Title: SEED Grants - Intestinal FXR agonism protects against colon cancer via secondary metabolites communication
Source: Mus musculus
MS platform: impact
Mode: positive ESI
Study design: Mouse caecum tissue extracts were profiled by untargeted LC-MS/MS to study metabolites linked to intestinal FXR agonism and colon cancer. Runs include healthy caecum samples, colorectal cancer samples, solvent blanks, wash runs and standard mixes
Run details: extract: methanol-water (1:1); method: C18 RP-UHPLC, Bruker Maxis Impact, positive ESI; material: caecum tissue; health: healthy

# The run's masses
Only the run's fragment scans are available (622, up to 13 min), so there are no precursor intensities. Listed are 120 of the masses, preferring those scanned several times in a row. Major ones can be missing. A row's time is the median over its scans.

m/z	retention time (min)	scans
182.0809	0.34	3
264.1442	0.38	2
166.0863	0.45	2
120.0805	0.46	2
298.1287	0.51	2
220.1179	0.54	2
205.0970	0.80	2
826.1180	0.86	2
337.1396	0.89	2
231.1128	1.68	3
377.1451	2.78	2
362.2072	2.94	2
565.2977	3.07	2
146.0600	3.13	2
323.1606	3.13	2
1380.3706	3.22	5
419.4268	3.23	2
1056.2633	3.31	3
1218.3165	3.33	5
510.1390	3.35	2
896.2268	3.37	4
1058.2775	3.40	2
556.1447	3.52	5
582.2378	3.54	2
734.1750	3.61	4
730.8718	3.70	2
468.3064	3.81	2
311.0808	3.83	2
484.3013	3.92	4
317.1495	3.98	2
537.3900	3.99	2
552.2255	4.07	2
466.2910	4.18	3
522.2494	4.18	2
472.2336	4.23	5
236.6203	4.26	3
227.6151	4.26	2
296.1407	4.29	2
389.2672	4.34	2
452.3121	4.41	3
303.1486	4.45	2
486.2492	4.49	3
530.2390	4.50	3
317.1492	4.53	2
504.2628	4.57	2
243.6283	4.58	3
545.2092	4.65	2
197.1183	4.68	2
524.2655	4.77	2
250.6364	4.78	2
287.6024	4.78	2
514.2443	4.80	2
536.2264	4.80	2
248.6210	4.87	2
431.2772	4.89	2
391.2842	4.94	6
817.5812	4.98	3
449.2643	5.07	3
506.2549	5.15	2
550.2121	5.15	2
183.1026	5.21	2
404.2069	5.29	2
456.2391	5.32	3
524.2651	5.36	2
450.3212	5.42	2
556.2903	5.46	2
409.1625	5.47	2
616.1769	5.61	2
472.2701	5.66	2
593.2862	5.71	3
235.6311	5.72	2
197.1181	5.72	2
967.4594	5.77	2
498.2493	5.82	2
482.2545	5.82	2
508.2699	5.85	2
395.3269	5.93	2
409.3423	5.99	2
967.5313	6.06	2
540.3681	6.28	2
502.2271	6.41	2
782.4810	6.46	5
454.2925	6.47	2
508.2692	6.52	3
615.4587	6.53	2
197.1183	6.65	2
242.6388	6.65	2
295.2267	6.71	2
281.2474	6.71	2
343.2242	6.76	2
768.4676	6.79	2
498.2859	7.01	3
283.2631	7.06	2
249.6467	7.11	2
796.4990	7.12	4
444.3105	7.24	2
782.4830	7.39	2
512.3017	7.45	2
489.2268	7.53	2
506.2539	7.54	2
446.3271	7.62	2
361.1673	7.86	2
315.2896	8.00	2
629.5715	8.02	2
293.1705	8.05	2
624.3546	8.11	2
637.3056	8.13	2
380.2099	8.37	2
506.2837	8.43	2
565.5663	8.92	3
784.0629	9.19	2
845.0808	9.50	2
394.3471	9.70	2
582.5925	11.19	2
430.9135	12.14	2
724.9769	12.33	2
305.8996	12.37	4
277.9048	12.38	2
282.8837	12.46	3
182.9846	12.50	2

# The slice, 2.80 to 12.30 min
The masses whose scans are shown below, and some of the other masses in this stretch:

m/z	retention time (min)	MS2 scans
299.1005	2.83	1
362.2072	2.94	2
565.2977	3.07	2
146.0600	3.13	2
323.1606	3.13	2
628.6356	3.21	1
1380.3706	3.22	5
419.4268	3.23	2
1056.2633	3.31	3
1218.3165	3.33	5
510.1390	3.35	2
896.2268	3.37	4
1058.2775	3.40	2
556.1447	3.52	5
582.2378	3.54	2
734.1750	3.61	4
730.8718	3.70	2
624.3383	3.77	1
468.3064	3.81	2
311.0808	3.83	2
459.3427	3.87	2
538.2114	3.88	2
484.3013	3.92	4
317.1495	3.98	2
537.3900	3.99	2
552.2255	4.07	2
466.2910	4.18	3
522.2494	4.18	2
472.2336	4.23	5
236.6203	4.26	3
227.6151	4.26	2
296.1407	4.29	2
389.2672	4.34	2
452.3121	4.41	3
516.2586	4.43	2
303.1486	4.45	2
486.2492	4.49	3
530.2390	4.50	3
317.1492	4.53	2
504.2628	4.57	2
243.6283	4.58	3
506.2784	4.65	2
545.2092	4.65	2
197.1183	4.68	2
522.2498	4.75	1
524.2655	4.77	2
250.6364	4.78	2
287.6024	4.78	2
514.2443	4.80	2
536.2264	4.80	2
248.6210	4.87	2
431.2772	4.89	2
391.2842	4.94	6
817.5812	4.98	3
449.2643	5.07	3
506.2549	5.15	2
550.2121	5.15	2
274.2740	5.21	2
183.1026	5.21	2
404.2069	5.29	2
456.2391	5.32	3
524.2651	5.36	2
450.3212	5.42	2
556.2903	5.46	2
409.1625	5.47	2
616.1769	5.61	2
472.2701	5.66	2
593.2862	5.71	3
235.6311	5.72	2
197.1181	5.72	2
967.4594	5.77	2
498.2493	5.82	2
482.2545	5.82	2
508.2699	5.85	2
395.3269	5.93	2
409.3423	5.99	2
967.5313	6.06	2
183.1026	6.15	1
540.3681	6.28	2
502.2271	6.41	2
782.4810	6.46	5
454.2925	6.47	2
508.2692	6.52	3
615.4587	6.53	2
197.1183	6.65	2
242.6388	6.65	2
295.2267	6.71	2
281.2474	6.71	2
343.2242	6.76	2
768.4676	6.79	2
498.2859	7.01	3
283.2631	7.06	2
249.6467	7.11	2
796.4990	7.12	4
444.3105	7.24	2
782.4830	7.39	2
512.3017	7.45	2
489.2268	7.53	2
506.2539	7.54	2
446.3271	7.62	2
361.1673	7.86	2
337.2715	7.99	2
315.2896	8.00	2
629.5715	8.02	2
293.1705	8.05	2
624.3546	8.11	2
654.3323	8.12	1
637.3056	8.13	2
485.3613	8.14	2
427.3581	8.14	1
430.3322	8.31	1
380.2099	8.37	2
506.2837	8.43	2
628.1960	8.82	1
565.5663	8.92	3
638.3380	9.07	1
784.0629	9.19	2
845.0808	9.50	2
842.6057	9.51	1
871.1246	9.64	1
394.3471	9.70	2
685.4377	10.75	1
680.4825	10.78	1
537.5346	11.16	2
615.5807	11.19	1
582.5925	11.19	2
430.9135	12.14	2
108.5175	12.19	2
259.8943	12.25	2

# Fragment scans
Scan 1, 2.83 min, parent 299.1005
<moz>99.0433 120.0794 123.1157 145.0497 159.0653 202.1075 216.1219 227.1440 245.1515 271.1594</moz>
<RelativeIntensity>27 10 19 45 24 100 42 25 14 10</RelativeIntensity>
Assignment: Best ion formula, uncertain: C14H16N2NaO4+. This ion alone may not settle the call.

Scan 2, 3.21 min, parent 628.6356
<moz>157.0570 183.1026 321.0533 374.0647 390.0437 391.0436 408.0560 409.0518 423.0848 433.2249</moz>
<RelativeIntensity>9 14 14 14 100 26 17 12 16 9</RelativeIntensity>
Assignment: Not annotated.

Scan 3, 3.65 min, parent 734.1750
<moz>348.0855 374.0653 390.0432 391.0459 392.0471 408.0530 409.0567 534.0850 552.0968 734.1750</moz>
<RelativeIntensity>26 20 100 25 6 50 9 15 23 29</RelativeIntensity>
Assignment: No annotation.

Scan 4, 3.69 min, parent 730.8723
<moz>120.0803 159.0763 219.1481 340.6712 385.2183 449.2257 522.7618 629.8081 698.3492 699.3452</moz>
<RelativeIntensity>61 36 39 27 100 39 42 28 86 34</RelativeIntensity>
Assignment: Fragments with one fitting formula: 159.0763 C6H11N2O3+, 120.0803 C8H10N+. Often a marker: 120.0803 (phenylalanine immonium); isomers are possible.

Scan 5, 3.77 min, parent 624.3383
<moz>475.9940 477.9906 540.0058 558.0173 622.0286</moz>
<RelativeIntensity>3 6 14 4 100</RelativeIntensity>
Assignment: Best ion formula, uncertain: C32H50NO11+. The call may need more than this one scan. Much of the strong signal is not assigned to this ion.

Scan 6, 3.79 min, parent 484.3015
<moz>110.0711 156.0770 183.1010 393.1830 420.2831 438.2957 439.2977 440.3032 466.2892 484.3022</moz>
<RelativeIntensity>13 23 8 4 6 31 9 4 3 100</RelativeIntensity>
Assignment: Losses from the precursor: CH2O2 to 438.2957. Best ion formula, uncertain: C24H42N3O7+.

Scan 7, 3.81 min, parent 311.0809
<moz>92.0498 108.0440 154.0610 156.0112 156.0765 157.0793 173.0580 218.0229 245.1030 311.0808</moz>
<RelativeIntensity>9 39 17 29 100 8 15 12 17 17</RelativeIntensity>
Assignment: Likely Sulfadimethoxine, COc1cc(NS(=O)(=O)c2ccc(N)cc2)nc(OC)n1 (C12H14N4O4S, [M+H]+). Class: Benzene and substituted derivatives.
Ranked candidates for C12H14N4O4S [M+H]+:
0.79 Sulfadimethoxine, COc1cc(NS(=O)(=O)c2ccc(N)cc2)nc(OC)n1
0.09 sulphamoprine, COc1cc(OC)nc(NS(=O)(=O)c2ccc(N)cc2)n1
0.05 Sulfadoxine, COc1ncnc(NS(=O)(=O)c2ccc(N)cc2)c1OC
0.07 not listed

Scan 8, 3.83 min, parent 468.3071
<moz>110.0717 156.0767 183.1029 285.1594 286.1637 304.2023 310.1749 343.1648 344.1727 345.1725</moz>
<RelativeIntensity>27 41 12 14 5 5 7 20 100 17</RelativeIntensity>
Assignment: Best ion formula, uncertain: C24H42N3O6+. A better scan would help confirm this. Much of the strong signal is not assigned to this ion.

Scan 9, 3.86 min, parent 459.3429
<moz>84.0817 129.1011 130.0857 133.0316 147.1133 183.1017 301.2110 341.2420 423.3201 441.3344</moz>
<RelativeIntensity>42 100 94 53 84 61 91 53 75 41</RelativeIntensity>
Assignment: Losses from the precursor: 2 H2O to 423.3201. Ion C24H47N2O6+, likely [M+H]+ of C24H46N2O6; structure open.

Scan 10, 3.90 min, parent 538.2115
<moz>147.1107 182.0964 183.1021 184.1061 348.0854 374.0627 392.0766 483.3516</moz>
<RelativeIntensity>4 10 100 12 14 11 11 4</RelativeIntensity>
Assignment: Best ion formula, uncertain: C22H36NO14+. A better scan would help confirm this.

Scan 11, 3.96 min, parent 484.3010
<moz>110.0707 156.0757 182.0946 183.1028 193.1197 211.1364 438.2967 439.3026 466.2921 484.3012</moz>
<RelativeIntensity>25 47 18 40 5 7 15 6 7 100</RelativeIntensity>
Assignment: Losses from the precursor: CH2O2 to 438.2967. Fragments with one fitting formula: 110.0707 C5H8N3+. Often a marker: 110.0707 (histidine immonium); isomers are possible.

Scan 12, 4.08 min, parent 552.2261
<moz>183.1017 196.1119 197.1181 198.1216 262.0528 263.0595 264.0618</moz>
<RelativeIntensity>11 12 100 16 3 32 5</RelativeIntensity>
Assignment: Best ion formula, uncertain: C23H38NO14+. A better scan would help confirm this.

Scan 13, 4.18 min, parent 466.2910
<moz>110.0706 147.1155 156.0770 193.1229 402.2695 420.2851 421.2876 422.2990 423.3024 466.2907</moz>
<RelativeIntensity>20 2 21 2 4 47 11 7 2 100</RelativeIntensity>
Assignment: Losses from the precursor: CH2O2 to 420.2851. Best ion formula, uncertain: C24H40N3O6+.

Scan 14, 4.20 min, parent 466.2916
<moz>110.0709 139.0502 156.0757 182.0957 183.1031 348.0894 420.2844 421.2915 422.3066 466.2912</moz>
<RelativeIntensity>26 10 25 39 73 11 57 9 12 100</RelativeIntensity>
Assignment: Fragments with one fitting formula: 139.0502 C6H7N2O2+, 110.0709 C5H8N3+. Often a marker: 110.0709 (histidine immonium); isomers are possible.

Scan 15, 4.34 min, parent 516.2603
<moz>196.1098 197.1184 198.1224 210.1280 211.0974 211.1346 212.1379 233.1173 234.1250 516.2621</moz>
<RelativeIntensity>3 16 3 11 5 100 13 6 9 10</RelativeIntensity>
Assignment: Best ion formula, uncertain: C28H38NO8+. A better scan would help confirm this.

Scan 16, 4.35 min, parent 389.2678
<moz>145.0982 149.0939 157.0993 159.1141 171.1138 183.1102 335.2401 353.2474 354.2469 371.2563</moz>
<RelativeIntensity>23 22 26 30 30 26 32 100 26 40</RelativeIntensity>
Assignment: Losses from the precursor: H2O to 371.2563, 2 H2O to 353.2474. Composition C24H37O4+; not identified further.

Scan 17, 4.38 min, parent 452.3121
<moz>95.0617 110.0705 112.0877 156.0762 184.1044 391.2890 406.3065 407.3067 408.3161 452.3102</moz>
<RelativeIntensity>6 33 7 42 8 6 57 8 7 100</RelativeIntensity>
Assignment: Losses from the precursor: CH2O2 to 406.3065. Ion C24H42N3O5+, likely [M+H]+ of C24H41N3O5; structure open.
Ranked candidates for C24H41N3O5 [M+H]+:
0.12 O=C(O)CCCCCCCCCCCCCCCCC(=O)NC(Cc1cnc[nH]1)C(=O)O (in silico)
0.88 not listed

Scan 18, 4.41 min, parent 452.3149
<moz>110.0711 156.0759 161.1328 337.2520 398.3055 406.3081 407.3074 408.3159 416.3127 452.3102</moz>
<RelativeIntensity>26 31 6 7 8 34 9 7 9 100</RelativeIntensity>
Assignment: Losses from the precursor: CH2O2 to 406.3081. Fragments with one fitting formula: 161.1328 C12H17+, 156.0759 C6H10N3O2+, 110.0711 C5H8N3+. Often a marker: 110.0711 (histidine immonium); isomers are possible.

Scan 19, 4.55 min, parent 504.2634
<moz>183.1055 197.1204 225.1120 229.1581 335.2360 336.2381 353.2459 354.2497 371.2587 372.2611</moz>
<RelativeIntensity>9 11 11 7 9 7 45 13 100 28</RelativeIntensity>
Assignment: Ion C24H42NO8S+, likely [M+NH4]+ of C24H38O8S; structure open.

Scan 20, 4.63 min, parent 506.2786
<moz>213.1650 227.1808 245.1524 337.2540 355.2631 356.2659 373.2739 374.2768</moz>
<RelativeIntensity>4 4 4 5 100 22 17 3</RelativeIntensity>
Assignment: Composition C24H44NO8S+; not identified further. A better scan would help confirm this.

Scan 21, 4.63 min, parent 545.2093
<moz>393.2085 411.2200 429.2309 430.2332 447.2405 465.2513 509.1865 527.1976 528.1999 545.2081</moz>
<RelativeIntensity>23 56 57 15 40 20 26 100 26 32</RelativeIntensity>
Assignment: Losses from the precursor: H2O to 527.1976, 2 H2O to 509.1865, SO3 to 465.2513.

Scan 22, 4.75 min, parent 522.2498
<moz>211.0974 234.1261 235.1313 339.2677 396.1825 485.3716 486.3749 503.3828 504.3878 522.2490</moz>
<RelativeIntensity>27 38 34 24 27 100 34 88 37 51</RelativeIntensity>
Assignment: No annotation.

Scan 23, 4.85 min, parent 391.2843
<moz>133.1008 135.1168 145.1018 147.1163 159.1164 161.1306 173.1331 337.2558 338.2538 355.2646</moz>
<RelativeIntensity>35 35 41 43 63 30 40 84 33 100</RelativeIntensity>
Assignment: Composition C24H39O4+; not identified further. A better scan would help confirm this.

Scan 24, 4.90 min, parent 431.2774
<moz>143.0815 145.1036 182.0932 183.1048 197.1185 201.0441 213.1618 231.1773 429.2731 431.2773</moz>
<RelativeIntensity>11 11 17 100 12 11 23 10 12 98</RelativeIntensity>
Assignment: Best ion formula, uncertain: C24H40NaO5+. A better scan would help confirm this.

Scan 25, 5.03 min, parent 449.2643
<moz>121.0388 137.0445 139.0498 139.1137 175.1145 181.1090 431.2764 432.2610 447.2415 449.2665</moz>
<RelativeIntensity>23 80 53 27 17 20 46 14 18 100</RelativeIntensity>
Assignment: Fragments with one fitting formula: 139.0498 C6H7N2O2+.

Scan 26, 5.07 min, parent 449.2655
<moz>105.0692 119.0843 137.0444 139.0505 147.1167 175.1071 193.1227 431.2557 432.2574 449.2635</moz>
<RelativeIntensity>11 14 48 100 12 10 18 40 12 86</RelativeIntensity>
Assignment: Losses from the precursor: H2O to 431.2557. Fragments with one fitting formula: 147.1167 C11H15+, 139.0505 C6H7N2O2+, 105.0692 C8H9+.

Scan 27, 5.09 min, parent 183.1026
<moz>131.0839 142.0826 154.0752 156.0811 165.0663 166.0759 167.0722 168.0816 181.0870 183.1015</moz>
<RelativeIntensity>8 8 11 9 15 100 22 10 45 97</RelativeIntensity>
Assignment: Losses from the precursor: NH3 to 166.0759. Fragments with one fitting formula: 156.0811 C11H10N+.

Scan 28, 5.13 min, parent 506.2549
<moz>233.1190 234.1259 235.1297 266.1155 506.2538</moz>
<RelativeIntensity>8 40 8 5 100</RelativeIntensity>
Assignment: Formula candidates: C25H41NNaO6S+, score 0.14.

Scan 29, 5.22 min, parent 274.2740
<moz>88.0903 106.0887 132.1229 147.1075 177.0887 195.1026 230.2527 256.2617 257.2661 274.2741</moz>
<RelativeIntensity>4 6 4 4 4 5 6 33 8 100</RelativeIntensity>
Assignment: Composition C16H36NO2+; not identified further.

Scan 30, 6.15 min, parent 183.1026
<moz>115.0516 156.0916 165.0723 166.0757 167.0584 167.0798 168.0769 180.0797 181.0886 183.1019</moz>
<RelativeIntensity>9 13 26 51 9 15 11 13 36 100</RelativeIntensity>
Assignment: Losses from the precursor: NH3 to 166.0757, HCN to 156.0916.

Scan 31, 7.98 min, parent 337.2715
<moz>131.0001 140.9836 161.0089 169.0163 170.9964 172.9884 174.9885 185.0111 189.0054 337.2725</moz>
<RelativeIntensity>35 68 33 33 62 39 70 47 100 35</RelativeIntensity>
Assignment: Composition C19H38NaO3+; not identified further. This ion alone may not settle the call. Much of the strong signal is not assigned to this ion.

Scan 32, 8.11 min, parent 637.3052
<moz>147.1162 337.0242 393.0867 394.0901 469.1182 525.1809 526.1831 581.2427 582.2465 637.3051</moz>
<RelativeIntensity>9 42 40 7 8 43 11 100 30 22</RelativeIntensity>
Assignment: Losses from the precursor: C4H8 to 581.2427. Best ion formula, uncertain: C33H51O8P2+.
Ranked candidates for C33H50O8P2 [M+H]+:
0.47 CC(C)(C)c1ccc(OP2(=O)OCC3(CO2)COP(=O)(Oc2ccc(C(C)(C)C)cc2C(C)(C)C)OC3)c(C(C)(C)C)c1
0.53 not listed

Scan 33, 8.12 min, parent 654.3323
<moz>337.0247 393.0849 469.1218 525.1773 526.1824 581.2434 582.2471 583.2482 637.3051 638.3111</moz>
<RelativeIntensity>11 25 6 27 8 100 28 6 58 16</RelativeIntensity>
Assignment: Losses from the precursor: NH3 to 637.3051. Best ion formula, uncertain: C33H54NO8P2+. The call may need more than this one scan.
Ranked candidates for C33H50O8P2 [M+NH4]+:
0.30 CC(C)(C)c1ccc(OP2(=O)OCC3(CO2)COP(=O)(Oc2ccc(C(C)(C)C)cc2C(C)(C)C)OC3)c(C(C)(C)C)c1
0.70 not listed

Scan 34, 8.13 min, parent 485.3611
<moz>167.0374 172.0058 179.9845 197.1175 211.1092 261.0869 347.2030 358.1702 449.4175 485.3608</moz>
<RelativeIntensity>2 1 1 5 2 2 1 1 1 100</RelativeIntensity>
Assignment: Best ion formula, uncertain: C31H49O4+. A better scan would help confirm this.

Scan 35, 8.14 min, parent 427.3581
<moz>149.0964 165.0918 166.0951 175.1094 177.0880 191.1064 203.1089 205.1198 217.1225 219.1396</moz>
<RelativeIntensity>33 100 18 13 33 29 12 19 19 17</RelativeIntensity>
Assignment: Composition C29H47O2+; not identified further. A better scan would help confirm this.

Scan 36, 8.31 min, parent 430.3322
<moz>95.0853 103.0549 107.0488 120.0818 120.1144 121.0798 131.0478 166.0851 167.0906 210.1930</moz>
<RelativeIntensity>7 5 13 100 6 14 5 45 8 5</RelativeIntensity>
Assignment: Composition C27H44NO3+; not identified further. A better scan would help confirm this.

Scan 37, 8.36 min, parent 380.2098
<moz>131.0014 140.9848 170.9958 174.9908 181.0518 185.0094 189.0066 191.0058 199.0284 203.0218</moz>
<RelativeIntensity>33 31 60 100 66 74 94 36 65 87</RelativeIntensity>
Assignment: Reads as metal adduct ion.

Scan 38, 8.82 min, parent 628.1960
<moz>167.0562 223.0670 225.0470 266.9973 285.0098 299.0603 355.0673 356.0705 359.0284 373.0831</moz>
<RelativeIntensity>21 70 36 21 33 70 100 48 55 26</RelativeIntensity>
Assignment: Fragments with one fitting formula: 167.0562 C6H7N4O2+.

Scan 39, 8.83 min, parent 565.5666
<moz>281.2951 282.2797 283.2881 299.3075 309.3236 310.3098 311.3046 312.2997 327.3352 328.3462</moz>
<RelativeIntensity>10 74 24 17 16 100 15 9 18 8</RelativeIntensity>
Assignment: Ion C36H73N2O2+, likely [M+H]+ of C36H72N2O2; structure open.
Ranked candidates for C36H72N2O2 [M+H]+:
0.23 N-[2-(hexadecanoylamino)ethyl]octadecanamide, CCCCCCCCCCCCCCCCCC(=O)NCCNC(=O)CCCCCCCCCCCCCCC
0.12 N-[4-(hexadecanoylamino)butyl]hexadecanamide, CCCCCCCCCCCCCCCC(=O)NCCCCNC(=O)CCCCCCCCCCCCCCC
0.65 not listed

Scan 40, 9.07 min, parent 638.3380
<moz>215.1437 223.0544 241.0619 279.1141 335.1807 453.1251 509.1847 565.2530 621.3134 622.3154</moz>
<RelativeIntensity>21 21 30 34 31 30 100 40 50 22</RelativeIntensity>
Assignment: Best ion formula, uncertain: C33H54NO7P2+.

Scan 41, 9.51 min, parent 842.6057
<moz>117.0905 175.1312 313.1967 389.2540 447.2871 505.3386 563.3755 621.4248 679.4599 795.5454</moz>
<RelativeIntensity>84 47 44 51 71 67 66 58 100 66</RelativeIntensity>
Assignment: Fragments with one fitting formula: 117.0905 C6H13O2+.

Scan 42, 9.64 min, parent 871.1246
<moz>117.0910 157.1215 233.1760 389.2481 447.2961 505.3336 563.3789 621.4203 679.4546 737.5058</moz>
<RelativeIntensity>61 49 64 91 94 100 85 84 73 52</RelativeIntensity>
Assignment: Fragments with one fitting formula: 117.0910 C6H13O2+.

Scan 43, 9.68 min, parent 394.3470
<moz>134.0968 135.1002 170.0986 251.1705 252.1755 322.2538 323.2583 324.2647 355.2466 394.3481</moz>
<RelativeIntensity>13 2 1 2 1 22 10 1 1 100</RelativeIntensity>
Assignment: Composition C28H44N+; not identified further. A better scan would help confirm this.

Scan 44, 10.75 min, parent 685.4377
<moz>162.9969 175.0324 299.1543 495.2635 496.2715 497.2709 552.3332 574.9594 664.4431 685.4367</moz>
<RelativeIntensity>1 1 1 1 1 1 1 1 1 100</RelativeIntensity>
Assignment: Best ion formula, uncertain: C42H63NaO4P+. A better scan would help confirm this.

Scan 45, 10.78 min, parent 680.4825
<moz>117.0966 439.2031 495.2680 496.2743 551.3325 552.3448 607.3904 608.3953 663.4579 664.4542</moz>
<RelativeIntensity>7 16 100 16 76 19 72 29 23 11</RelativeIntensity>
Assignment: Best ion formula, uncertain: C42H67NO4P+.

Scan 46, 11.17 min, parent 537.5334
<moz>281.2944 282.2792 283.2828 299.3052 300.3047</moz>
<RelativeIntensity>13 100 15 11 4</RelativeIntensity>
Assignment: Ion C34H69N2O2+, likely [M+H]+ of C34H68N2O2; structure open. A better scan would help confirm this.
Ranked candidates for C34H68N2O2 [M+H]+:
0.45 N-[2-(hexadecanoylamino)ethyl]hexadecanamide, CCCCCCCCCCCCCCCC(=O)NCCNC(=O)CCCCCCCCCCCCCCC
0.55 not listed

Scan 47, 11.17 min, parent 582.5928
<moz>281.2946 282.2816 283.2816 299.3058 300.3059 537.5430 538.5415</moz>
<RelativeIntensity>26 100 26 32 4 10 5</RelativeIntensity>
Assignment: Best ion formula, uncertain: C36H76N3O2+.

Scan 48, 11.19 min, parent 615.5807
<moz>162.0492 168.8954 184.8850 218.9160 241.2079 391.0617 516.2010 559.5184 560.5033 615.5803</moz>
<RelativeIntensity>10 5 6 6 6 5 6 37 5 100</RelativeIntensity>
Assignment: Losses from the precursor: C4H8 to 559.5184. Composition C38H76N2NaO2+; not identified further. This ion alone may not settle the call.

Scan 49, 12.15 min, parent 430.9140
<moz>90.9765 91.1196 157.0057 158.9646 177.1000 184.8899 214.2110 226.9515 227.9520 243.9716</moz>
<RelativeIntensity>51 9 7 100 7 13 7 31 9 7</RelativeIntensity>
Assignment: Reads as salt cluster ion.

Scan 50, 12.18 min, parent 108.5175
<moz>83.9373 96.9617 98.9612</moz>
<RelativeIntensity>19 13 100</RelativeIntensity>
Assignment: Reads as inorganic or metal-containing ion. A better scan would help confirm this.

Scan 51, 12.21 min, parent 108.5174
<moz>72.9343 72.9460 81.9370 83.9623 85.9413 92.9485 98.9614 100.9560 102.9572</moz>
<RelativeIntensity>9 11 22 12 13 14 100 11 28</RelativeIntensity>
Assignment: Reads as inorganic or metal-containing ion.

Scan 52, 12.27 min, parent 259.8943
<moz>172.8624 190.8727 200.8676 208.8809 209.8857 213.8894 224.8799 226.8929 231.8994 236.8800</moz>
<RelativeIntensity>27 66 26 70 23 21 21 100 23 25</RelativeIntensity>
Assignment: Reads as inorganic or metal-containing ion.

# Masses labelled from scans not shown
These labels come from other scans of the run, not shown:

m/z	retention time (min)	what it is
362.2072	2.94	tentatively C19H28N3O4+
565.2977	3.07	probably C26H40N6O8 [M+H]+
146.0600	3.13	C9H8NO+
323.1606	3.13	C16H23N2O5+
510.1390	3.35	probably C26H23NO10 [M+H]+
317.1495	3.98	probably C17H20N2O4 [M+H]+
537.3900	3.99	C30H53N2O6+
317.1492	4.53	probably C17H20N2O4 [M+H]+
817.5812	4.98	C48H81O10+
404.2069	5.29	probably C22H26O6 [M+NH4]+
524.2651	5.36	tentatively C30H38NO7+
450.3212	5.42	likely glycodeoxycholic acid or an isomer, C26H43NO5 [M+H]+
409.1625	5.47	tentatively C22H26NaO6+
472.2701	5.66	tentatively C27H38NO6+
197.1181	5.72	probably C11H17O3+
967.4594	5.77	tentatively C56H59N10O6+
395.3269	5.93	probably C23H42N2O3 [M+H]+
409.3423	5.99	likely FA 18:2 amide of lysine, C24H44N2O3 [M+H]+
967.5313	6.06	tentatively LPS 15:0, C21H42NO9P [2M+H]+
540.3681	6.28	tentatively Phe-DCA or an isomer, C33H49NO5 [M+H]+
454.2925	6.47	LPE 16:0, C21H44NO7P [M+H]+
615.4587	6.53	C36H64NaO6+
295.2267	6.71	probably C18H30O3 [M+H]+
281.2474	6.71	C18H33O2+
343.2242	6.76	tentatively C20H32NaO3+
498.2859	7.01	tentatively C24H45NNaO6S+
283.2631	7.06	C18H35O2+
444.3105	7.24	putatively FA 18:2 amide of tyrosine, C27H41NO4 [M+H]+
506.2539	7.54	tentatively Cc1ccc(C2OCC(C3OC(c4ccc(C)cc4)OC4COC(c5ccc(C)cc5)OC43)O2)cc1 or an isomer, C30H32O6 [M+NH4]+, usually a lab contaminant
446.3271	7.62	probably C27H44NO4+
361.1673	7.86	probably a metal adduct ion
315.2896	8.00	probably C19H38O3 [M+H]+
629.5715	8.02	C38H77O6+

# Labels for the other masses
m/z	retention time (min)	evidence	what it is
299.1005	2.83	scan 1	tentatively C14H16N2NaO4+
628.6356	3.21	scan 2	not assigned
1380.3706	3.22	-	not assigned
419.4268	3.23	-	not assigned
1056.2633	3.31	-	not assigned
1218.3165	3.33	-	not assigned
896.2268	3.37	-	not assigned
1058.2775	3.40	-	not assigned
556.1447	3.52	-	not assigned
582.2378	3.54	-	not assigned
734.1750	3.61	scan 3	not assigned
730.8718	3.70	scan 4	not assigned
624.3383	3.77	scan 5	tentatively C32H50NO11+ (the spectrum may be mixed)
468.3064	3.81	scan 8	tentatively C24H42N3O6+ (the spectrum may be mixed)
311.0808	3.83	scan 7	likely Sulfadimethoxine, C12H14N4O4S [M+H]+, often an added standard
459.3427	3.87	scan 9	probably C24H46N2O6 [M+H]+
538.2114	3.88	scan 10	tentatively C22H36NO14+
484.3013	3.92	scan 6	tentatively C24H42N3O7+
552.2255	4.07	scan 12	tentatively C23H38NO14+
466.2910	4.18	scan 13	tentatively C24H40N3O6+
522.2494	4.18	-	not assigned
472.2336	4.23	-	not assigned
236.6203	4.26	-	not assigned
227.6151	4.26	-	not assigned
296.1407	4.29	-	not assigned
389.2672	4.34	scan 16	probably C24H37O4+
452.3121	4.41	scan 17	probably C24H41N3O5 [M+H]+
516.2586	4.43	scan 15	tentatively C28H38NO8+
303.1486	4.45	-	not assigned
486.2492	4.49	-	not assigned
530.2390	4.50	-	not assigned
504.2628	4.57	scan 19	probably C24H38O8S [M+NH4]+
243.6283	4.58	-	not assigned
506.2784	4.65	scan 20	probably C24H44NO8S+
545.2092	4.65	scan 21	not assigned
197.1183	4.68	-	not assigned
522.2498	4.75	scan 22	not assigned
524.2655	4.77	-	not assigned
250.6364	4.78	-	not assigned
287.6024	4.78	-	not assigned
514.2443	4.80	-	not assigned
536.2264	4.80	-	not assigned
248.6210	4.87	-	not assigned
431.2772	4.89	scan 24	tentatively C24H40NaO5+
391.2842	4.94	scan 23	probably C24H39O4+
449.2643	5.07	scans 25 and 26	not assigned
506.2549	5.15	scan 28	not assigned
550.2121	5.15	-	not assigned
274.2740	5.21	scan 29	probably C16H36NO2+
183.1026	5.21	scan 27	not assigned
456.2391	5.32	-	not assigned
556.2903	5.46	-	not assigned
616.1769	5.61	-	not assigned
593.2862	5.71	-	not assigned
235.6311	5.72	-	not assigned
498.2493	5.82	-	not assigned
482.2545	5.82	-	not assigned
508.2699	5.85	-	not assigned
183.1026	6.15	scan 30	not assigned
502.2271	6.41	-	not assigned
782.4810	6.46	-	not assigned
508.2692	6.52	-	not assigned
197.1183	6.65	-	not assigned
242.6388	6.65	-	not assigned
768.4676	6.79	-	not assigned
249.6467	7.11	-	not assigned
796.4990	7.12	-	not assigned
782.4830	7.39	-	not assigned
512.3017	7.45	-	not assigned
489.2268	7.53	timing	probably [M+H]+ of the molecule that gives 506.2539 (C30H32O6), usually a lab contaminant
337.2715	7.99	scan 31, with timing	probably [M+Na]+ of the molecule that gives 315.2896 (C19H38O3)
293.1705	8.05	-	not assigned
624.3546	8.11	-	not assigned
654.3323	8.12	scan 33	tentatively C33H54NO8P2+
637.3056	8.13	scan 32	tentatively C33H51O8P2+
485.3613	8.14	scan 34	tentatively C31H49O4+
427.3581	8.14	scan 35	probably C29H47O2+
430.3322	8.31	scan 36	probably C27H44NO3+
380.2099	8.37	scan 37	probably a metal adduct ion
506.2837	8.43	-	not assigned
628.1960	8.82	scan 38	not assigned
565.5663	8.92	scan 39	probably C36H72N2O2 [M+H]+
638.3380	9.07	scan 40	tentatively C33H54NO7P2+
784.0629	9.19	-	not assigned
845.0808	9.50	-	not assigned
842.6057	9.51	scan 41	not assigned
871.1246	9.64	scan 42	not assigned
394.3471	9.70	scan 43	probably C28H44N+
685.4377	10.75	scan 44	tentatively C42H63NaO4P+
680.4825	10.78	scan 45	tentatively C42H67NO4P+
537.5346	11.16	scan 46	probably C34H68N2O2 [M+H]+
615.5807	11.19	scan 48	probably C38H76N2NaO2+
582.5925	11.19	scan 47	tentatively C36H76N3O2+
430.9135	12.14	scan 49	probably a salt cluster ion
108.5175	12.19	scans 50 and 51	probably an inorganic or metal-containing ion
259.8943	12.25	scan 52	probably an inorganic or metal-containing ion

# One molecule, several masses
- At 7.54 min, 2 masses probably come from one molecule, tentatively Cc1ccc(C2OCC(C3OC(c4ccc(C)cc4)OC4COC(c5ccc(C)cc5)OC43)O2)cc1 or an isomer (C30H32O6), usually a lab contaminant: 506.2539 [M+NH4]+ and 489.2268 [M+H]+.
- At 8.00 min, 2 masses probably come from one molecule, C19H38O3: 315.2896 [M+H]+ and 337.2715 [M+Na]+.